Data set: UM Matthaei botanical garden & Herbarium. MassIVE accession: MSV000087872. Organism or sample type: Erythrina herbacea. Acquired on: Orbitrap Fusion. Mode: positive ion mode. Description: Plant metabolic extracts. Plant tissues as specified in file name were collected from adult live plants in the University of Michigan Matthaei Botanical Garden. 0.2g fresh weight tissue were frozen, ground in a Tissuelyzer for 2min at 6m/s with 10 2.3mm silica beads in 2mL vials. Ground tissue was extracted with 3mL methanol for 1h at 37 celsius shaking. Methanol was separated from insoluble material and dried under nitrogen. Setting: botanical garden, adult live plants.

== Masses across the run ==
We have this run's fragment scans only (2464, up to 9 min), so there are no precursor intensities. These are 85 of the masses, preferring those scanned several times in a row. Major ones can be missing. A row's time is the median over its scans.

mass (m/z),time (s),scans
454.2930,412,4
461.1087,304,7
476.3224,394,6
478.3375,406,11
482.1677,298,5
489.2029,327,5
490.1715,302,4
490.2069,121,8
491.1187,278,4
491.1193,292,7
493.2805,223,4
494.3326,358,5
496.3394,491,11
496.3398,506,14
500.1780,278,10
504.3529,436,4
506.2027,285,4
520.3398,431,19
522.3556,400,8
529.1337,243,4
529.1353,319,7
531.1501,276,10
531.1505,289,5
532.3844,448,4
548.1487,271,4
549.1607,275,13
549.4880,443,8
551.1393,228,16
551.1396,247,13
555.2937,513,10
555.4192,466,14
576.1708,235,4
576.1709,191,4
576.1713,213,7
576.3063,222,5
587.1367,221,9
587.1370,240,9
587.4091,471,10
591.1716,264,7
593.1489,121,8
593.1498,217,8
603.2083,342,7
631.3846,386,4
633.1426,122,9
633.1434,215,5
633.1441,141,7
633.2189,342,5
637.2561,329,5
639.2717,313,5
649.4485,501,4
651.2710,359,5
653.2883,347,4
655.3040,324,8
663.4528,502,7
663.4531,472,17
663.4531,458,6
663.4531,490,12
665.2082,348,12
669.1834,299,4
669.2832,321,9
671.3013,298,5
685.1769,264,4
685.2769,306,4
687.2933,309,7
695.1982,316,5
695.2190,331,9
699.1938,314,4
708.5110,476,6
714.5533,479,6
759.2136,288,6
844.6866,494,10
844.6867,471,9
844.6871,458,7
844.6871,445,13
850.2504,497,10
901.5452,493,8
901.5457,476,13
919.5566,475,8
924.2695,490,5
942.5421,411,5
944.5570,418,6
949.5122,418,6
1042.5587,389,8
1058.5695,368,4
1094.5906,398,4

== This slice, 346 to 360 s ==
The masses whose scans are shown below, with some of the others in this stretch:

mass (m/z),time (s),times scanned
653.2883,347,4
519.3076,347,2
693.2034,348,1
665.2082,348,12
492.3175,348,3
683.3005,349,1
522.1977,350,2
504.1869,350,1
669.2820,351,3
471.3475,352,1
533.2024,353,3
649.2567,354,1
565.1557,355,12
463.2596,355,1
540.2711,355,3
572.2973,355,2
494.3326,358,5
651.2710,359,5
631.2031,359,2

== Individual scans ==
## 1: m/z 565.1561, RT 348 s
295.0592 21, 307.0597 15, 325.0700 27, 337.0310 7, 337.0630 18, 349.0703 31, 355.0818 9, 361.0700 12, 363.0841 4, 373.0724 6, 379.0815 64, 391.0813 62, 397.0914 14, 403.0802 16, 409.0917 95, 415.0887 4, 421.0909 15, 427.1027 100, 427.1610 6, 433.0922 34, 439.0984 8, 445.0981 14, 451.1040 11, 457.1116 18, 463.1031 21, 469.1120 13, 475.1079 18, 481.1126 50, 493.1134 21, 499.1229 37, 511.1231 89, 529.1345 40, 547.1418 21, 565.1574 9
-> Level 2: Isoschaftoside | C26H28O14 | [M+H]+ | O=c1cc(-c2ccc(O)cc2)oc2c(C3OC(CO)C(O)C(O)C3O)c(O)c(C3OCC(O)C(O)C3O)c(O)c12 Alternative with the same formula: Schaftoside (O=c1cc(-c2ccc(O)cc2)oc2c(C3OCC(O)C(O)C3O)c(O)c(C3OC(CO)C(O)C(O)C3O)c(O)c12).
Assigned peaks: 307.0597 = C18H11O5+; 325.0700 = C18H13O6+; 355.0818 = C19H15O7+; 397.0914 = C21H17O8+; 427.1027 = C22H19O9+; 433.0922 = C24H17O8+; 451.1040 = C24H19O9+; 469.1120 = C24H21O10+; 475.1079 = C19H23O14+ loss of C7H6; 481.1126 = C25H21O10+; 493.1134 = C26H21O10+; 499.1229 = C25H23O11+; 511.1231 = C26H23O11+ loss of 3 H2O; 529.1345 = C26H25O12+ loss of 2 H2O; 565.1574 = C26H29O14+ (precursor)

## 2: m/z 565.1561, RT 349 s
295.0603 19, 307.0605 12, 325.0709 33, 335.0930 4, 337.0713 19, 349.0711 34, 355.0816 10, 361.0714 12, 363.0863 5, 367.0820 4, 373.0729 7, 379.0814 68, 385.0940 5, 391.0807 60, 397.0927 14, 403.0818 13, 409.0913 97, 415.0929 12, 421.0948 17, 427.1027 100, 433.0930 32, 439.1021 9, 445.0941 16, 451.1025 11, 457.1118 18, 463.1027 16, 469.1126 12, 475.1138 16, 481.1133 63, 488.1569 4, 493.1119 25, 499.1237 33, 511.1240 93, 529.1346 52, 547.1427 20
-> C26H28O14, seen as [M+H]+. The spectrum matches Isoschaftoside, O=c1cc(-c2ccc(O)cc2)oc2c(C3OC(CO)C(O)C(O)C3O)c(O)c(C3OCC(O)C(O)C3O)c(O)c12 (MSI level 2). Ambiguous: Schaftoside (O=c1cc(-c2ccc(O)cc2)oc2c(C3OCC(O)C(O)C3O)c(O)c(C3OC(CO)C(O)C(O)C3O)c(O)c12) fits too.
Assigned peaks: 295.0603 = C17H11O5+; 307.0605 = C18H11O5+; 325.0709 = C18H13O6+; 337.0713 = C19H13O6+; 355.0816 = C19H15O7+; 367.0820 = C20H15O7+; 397.0927 = C21H17O8+; 403.0818 = C23H15O7+; 427.1027 = C22H19O9+; 433.0930 = C24H17O8+; 439.1021 = C23H19O9+; 451.1025 = C24H19O9+; 463.1027 = C25H19O9+; 469.1126 = C24H21O10+; 481.1133 = C25H21O10+; 493.1119 = C26H21O10+; 499.1237 = C25H23O11+; 511.1240 = C26H23O11+ loss of 3 H2O; 529.1346 = C26H25O12+ loss of 2 H2O

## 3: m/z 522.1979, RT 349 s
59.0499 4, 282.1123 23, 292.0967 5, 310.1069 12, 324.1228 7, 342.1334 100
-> C25H32NO11+; most likely C25H31NO11 as [M+H]+. No structure assigned.
Assigned peaks: 59.0499 = C3H7O+; 282.1123 = C17H16NO3+; 310.1069 = C18H16NO4+; 324.1228 = C19H18NO4+; 342.1334 = C19H20NO5+

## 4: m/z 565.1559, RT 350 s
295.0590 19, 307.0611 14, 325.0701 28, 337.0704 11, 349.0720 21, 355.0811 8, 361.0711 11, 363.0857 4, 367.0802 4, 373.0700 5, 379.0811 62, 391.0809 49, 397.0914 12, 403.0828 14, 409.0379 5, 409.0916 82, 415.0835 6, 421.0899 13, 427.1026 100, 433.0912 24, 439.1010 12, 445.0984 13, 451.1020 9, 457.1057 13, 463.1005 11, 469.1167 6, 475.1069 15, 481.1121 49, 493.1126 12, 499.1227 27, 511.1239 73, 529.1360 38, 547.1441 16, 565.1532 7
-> Neutral formula C26H28O14 ([M+H]+); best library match Isoschaftoside, SMILES O=c1cc(-c2ccc(O)cc2)oc2c(C3OC(CO)C(O)C(O)C3O)c(O)c(C3OCC(O)C(O)C3O)c(O)c12. Ambiguous: Schaftoside (O=c1cc(-c2ccc(O)cc2)oc2c(C3OCC(O)C(O)C3O)c(O)c(C3OC(CO)C(O)C(O)C3O)c(O)c12) fits too.
Assigned peaks: 307.0611 = C18H11O5+; 325.0701 = C18H13O6+; 337.0704 = C19H13O6+; 355.0811 = C19H15O7+; 397.0914 = C21H17O8+; 403.0828 = C23H15O7+; 427.1026 = C22H19O9+; 433.0912 = C24H17O8+; 445.0984 = C18H21O13+; 451.1020 = C24H19O9+; 481.1121 = C25H21O10+; 493.1126 = C26H21O10+; 499.1227 = C25H23O11+; 511.1239 = C26H23O11+ loss of 3 H2O; 529.1360 = C26H25O12+ loss of 2 H2O; 565.1532 = C26H29O14+ (precursor)

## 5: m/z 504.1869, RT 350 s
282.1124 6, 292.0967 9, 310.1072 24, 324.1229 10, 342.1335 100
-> Composition C25H30NO10+; not identified further.
Assigned peaks: 282.1124 = C17H16NO3+; 292.0967 = C18H14NO3+; 310.1072 = C18H16NO4+; 324.1229 = C19H18NO4+; 342.1335 = C19H20NO5+

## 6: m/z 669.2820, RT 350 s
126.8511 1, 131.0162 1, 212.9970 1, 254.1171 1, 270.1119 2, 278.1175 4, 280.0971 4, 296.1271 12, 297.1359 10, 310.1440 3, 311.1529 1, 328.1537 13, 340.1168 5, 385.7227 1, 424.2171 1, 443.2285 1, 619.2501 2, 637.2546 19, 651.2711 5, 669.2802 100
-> Formula C35H41FN2O10 ([M+H]+), rings plus double bonds: 16. No structure assigned.
Assigned peaks: 254.1171 = C16H16NO2+; 270.1119 = C16H16NO3+; 278.1175 = C18H16NO2+; 280.0971 = C17H14NO3+; 297.1359 = C18H19NO3+•; 310.1440 = C19H20NO3+; 328.1537 = C19H22NO4+; 424.2171 = C18H34NO10+; 637.2546 = C34H38FN2O9+ loss of CH4O; 651.2711 = C35H40FN2O9+ loss of H2O; 669.2802 = C35H42FN2O10+ (precursor)

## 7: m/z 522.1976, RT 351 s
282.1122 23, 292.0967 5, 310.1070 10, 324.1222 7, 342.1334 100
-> C25H32NO11+; most likely C25H31NO11 as [M+H]+. No structure assigned.
Assigned peaks: 282.1122 = C17H16NO3+; 310.1070 = C18H16NO4+; 342.1334 = C19H20NO5+

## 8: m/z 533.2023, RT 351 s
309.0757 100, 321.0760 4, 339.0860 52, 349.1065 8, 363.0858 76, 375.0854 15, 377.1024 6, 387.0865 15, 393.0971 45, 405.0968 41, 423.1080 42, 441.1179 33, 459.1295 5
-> Tentative composition C27H33O11+. Some main peaks are unassigned, so the spectrum may be mixed.

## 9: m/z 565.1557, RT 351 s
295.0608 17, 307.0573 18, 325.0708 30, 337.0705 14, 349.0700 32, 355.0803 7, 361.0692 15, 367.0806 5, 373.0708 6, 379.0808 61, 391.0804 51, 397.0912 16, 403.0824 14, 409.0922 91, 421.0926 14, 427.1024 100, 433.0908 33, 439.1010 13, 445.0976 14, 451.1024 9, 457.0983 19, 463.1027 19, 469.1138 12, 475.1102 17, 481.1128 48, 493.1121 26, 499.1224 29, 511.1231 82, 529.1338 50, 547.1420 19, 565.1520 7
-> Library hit: Isoschaftoside; C26H28O14; [M+H]+; O=c1cc(-c2ccc(O)cc2)oc2c(C3OC(CO)C(O)C(O)C3O)c(O)c(C3OCC(O)C(O)C3O)c(O)c12. The spectrum does not separate it from Schaftoside (O=c1cc(-c2ccc(O)cc2)oc2c(C3OCC(O)C(O)C3O)c(O)c(C3OC(CO)C(O)C(O)C3O)c(O)c12).
Assigned peaks: 295.0608 = C17H11O5+; 325.0708 = C18H13O6+; 337.0705 = C19H13O6+; 367.0806 = C20H15O7+; 397.0912 = C21H17O8+; 403.0824 = C23H15O7+; 421.0926 = C23H17O8+; 427.1024 = C22H19O9+; 445.0976 = C18H21O13+; 451.1024 = C24H19O9+; 463.1027 = C25H19O9+; 469.1138 = C24H21O10+; 481.1128 = C25H21O10+; 493.1121 = C26H21O10+; 511.1231 = C26H23O11+ loss of 3 H2O; 529.1338 = C26H25O12+ loss of 2 H2O; 565.1520 = C26H29O14+ (precursor)

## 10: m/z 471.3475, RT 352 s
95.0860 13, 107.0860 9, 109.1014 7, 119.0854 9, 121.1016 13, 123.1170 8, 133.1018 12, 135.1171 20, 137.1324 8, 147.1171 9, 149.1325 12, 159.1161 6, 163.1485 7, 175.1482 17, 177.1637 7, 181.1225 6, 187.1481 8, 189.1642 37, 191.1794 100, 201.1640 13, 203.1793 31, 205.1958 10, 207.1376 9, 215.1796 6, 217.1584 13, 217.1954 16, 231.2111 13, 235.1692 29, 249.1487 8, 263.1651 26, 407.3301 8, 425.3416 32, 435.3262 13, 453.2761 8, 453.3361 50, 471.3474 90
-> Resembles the [M+H-H2O]+ spectrum of Oleanolic acid (CC1(C)CCC2(C(=O)O)CCC3(C)C(=CCC4C5(C)CCC(O)C(C)(C)C5CCC43C)C2C1, m/z 439.3571); the precursor differs by +O2. Ion formula C30H47O4+. The scaffold is a hypothesis.
Assigned peaks: 95.0860 = C7H11+; 107.0860 = C8H11+; 109.1014 = C8H13+; 119.0854 = C9H11+; 121.1016 = C9H13+; 123.1170 = C9H15+; 133.1018 = C10H13+; 135.1171 = C10H15+; 137.1324 = C10H17+; 147.1171 = C11H15+; 149.1325 = C11H17+; 159.1161 = C12H15+; 163.1485 = C12H19+; 175.1482 = C13H19+; 177.1637 = C13H21+; 181.1225 = C11H17O2+; 187.1481 = C14H19+; 189.1642 = C14H21+; 191.1794 = C14H23+; 201.1640 = C15H21+; 203.1793 = C15H23+; 205.1958 = C15H25+; 207.1376 = C13H19O2+; 215.1796 = C16H23+; 217.1954 = C16H25+; 231.2111 = C17H27+; 235.1692 = C15H23O2+; 263.1651 = C16H23O3+; 425.3416 = C29H45O2+ loss of CH2O2; 471.3474 = C30H47O4+ (precursor)

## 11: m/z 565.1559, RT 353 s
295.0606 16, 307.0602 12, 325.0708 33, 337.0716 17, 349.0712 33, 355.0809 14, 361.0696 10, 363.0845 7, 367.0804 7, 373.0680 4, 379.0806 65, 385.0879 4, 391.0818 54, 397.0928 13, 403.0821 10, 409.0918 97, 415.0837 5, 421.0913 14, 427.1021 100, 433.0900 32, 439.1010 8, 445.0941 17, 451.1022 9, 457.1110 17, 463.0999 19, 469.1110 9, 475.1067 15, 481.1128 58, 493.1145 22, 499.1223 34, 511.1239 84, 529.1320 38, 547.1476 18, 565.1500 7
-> Neutral formula C26H28O14 ([M+H]+); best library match Isoschaftoside, SMILES O=c1cc(-c2ccc(O)cc2)oc2c(C3OC(CO)C(O)C(O)C3O)c(O)c(C3OCC(O)C(O)C3O)c(O)c12. The spectrum does not separate it from Schaftoside (O=c1cc(-c2ccc(O)cc2)oc2c(C3OCC(O)C(O)C3O)c(O)c(C3OC(CO)C(O)C(O)C3O)c(O)c12).
Assigned peaks: 295.0606 = C17H11O5+; 307.0602 = C18H11O5+; 325.0708 = C18H13O6+; 337.0716 = C19H13O6+; 355.0809 = C19H15O7+; 397.0928 = C21H17O8+; 403.0821 = C23H15O7+; 421.0913 = C23H17O8+; 427.1021 = C22H19O9+; 451.1022 = C24H19O9+; 481.1128 = C25H21O10+; 493.1145 = C26H21O10+; 511.1239 = C26H23O11+ loss of 3 H2O; 565.1500 = C26H29O14+ (precursor)

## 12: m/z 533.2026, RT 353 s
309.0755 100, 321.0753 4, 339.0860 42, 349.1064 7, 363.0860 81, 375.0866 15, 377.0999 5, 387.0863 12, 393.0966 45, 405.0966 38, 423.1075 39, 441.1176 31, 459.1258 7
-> Tentative composition C27H33O11+. This scan alone may not settle the call. Some main peaks are unassigned, so the spectrum may be mixed.

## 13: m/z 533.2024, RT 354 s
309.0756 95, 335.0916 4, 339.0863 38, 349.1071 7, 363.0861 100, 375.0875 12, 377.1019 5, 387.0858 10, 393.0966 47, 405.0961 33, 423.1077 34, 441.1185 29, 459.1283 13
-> Tentative composition C27H33O11+. Some main peaks are unassigned, so the spectrum may be mixed.

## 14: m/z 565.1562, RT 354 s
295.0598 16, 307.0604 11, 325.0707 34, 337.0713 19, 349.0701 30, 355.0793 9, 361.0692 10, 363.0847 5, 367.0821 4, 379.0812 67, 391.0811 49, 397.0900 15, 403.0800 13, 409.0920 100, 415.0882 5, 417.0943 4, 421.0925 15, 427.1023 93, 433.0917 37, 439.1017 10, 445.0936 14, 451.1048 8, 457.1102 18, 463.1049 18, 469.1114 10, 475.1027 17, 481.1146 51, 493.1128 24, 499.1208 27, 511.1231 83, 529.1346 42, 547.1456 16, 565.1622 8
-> Isoschaftoside, C26H28O14, [M+H]+, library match (level 2). SMILES O=c1cc(-c2ccc(O)cc2)oc2c(C3OC(CO)C(O)C(O)C3O)c(O)c(C3OCC(O)C(O)C3O)c(O)c12 Could also be Schaftoside (O=c1cc(-c2ccc(O)cc2)oc2c(C3OCC(O)C(O)C3O)c(O)c(C3OC(CO)C(O)C(O)C3O)c(O)c12).
Assigned peaks: 295.0598 = C17H11O5+; 307.0604 = C18H11O5+; 325.0707 = C18H13O6+; 337.0713 = C19H13O6+; 367.0821 = C20H15O7+; 421.0925 = C23H17O8+; 427.1023 = C22H19O9+; 433.0917 = C24H17O8+; 439.1017 = C23H19O9+; 445.0936 = C25H17O8+; 475.1027 = C26H19O9+; 481.1146 = C25H21O10+; 493.1128 = C26H21O10+; 511.1231 = C26H23O11+ loss of 3 H2O; 529.1346 = C26H25O12+ loss of 2 H2O; 565.1622 = C26H29O14+ (precursor)

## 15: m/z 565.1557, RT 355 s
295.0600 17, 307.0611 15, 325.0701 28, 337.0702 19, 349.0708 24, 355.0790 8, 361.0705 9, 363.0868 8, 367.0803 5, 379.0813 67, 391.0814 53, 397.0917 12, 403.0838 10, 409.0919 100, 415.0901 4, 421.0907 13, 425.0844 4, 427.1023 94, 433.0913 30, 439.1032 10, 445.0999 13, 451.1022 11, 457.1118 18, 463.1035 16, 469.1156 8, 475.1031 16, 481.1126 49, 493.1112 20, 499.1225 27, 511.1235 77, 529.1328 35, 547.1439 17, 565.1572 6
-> [M+H]+ of Isoschaftoside (C26H28O14); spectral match. O=c1cc(-c2ccc(O)cc2)oc2c(C3OC(CO)C(O)C(O)C3O)c(O)c(C3OCC(O)C(O)C3O)c(O)c12 Ambiguous: Schaftoside (O=c1cc(-c2ccc(O)cc2)oc2c(C3OCC(O)C(O)C3O)c(O)c(C3OC(CO)C(O)C(O)C3O)c(O)c12) fits too.
Assigned peaks: 295.0600 = C17H11O5+; 307.0611 = C18H11O5+; 325.0701 = C18H13O6+; 337.0702 = C19H13O6+; 397.0917 = C21H17O8+; 427.1023 = C22H19O9+; 433.0913 = C24H17O8+; 439.1032 = C23H19O9+; 451.1022 = C24H19O9+; 463.1035 = C25H19O9+; 475.1031 = C26H19O9+; 481.1126 = C25H21O10+; 499.1225 = C25H23O11+; 511.1235 = C26H23O11+ loss of 3 H2O; 565.1572 = C26H29O14+ (precursor)

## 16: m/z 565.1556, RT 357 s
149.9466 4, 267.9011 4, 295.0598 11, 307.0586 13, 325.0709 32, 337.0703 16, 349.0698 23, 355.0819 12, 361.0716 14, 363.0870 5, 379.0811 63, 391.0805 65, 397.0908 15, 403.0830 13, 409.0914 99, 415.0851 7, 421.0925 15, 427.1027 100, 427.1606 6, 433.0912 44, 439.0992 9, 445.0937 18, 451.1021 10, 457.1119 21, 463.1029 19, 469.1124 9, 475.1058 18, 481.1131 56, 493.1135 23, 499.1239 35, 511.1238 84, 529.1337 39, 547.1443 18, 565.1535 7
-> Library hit: Isoschaftoside; C26H28O14; [M+H]+; O=c1cc(-c2ccc(O)cc2)oc2c(C3OC(CO)C(O)C(O)C3O)c(O)c(C3OCC(O)C(O)C3O)c(O)c12. The spectrum does not separate it from Schaftoside (O=c1cc(-c2ccc(O)cc2)oc2c(C3OCC(O)C(O)C3O)c(O)c(C3OC(CO)C(O)C(O)C3O)c(O)c12).
Assigned peaks: 295.0598 = C17H11O5+; 325.0709 = C18H13O6+; 337.0703 = C19H13O6+; 355.0819 = C19H15O7+; 421.0925 = C23H17O8+; 427.1027 = C22H19O9+; 433.0912 = C24H17O8+; 451.1021 = C24H19O9+; 463.1029 = C25H19O9+; 469.1124 = C24H21O10+; 481.1131 = C25H21O10+; 493.1135 = C26H21O10+; 499.1239 = C25H23O11+; 511.1238 = C26H23O11+ loss of 3 H2O; 529.1337 = C26H25O12+ loss of 2 H2O; 565.1535 = C26H29O14+ (precursor)

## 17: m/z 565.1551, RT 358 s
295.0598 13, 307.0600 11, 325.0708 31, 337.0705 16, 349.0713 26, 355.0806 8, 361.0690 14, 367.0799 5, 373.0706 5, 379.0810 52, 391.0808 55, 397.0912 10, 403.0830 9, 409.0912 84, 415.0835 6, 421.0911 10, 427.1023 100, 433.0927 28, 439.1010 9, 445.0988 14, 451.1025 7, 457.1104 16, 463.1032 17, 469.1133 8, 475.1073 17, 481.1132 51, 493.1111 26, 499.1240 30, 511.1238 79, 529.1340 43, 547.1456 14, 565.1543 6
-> [M+H]+, C26H28O14, O=c1cc(-c2ccc(O)cc2)oc2c(C3OC(CO)C(O)C(O)C3O)c(O)c(C3OCC(O)C(O)C3O)c(O)c12, Isoschaftoside [level 2] The isomer Schaftoside (O=c1cc(-c2ccc(O)cc2)oc2c(C3OCC(O)C(O)C3O)c(O)c(C3OC(CO)C(O)C(O)C3O)c(O)c12) fits about as well.
Assigned peaks: 295.0598 = C17H11O5+; 307.0600 = C18H11O5+; 325.0708 = C18H13O6+; 337.0705 = C19H13O6+; 355.0806 = C19H15O7+; 397.0912 = C21H17O8+; 421.0911 = C23H17O8+; 427.1023 = C22H19O9+; 433.0927 = C24H17O8+; 445.0988 = C18H21O13+; 451.1025 = C24H19O9+; 463.1032 = C25H19O9+; 469.1133 = C24H21O10+; 475.1073 = C19H23O14+ loss of C7H6; 481.1132 = C25H21O10+; 499.1240 = C25H23O11+; 511.1238 = C26H23O11+ loss of 3 H2O; 529.1340 = C26H25O12+ loss of 2 H2O; 565.1543 = C26H29O14+ (precursor)

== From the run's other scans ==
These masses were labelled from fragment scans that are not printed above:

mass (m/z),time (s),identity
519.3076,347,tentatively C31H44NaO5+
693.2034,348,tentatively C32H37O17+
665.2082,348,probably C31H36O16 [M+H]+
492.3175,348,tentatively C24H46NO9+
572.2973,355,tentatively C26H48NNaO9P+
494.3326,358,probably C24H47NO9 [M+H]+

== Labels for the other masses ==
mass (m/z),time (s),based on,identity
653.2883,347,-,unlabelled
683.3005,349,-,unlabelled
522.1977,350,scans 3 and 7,probably C25H31NO11 [M+H]+
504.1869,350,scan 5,C25H30NO10+
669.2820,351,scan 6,probably C35H41FN2O10 [M+H]+
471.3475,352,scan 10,C30H47O4+
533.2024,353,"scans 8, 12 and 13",tentatively C27H33O11+ (the spectrum may be mixed)
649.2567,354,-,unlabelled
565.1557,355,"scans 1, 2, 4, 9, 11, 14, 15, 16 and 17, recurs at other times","putatively Isoschaftoside or an isomer, C26H28O14 [M+H]+ (perhaps background, or a peak's tail)"
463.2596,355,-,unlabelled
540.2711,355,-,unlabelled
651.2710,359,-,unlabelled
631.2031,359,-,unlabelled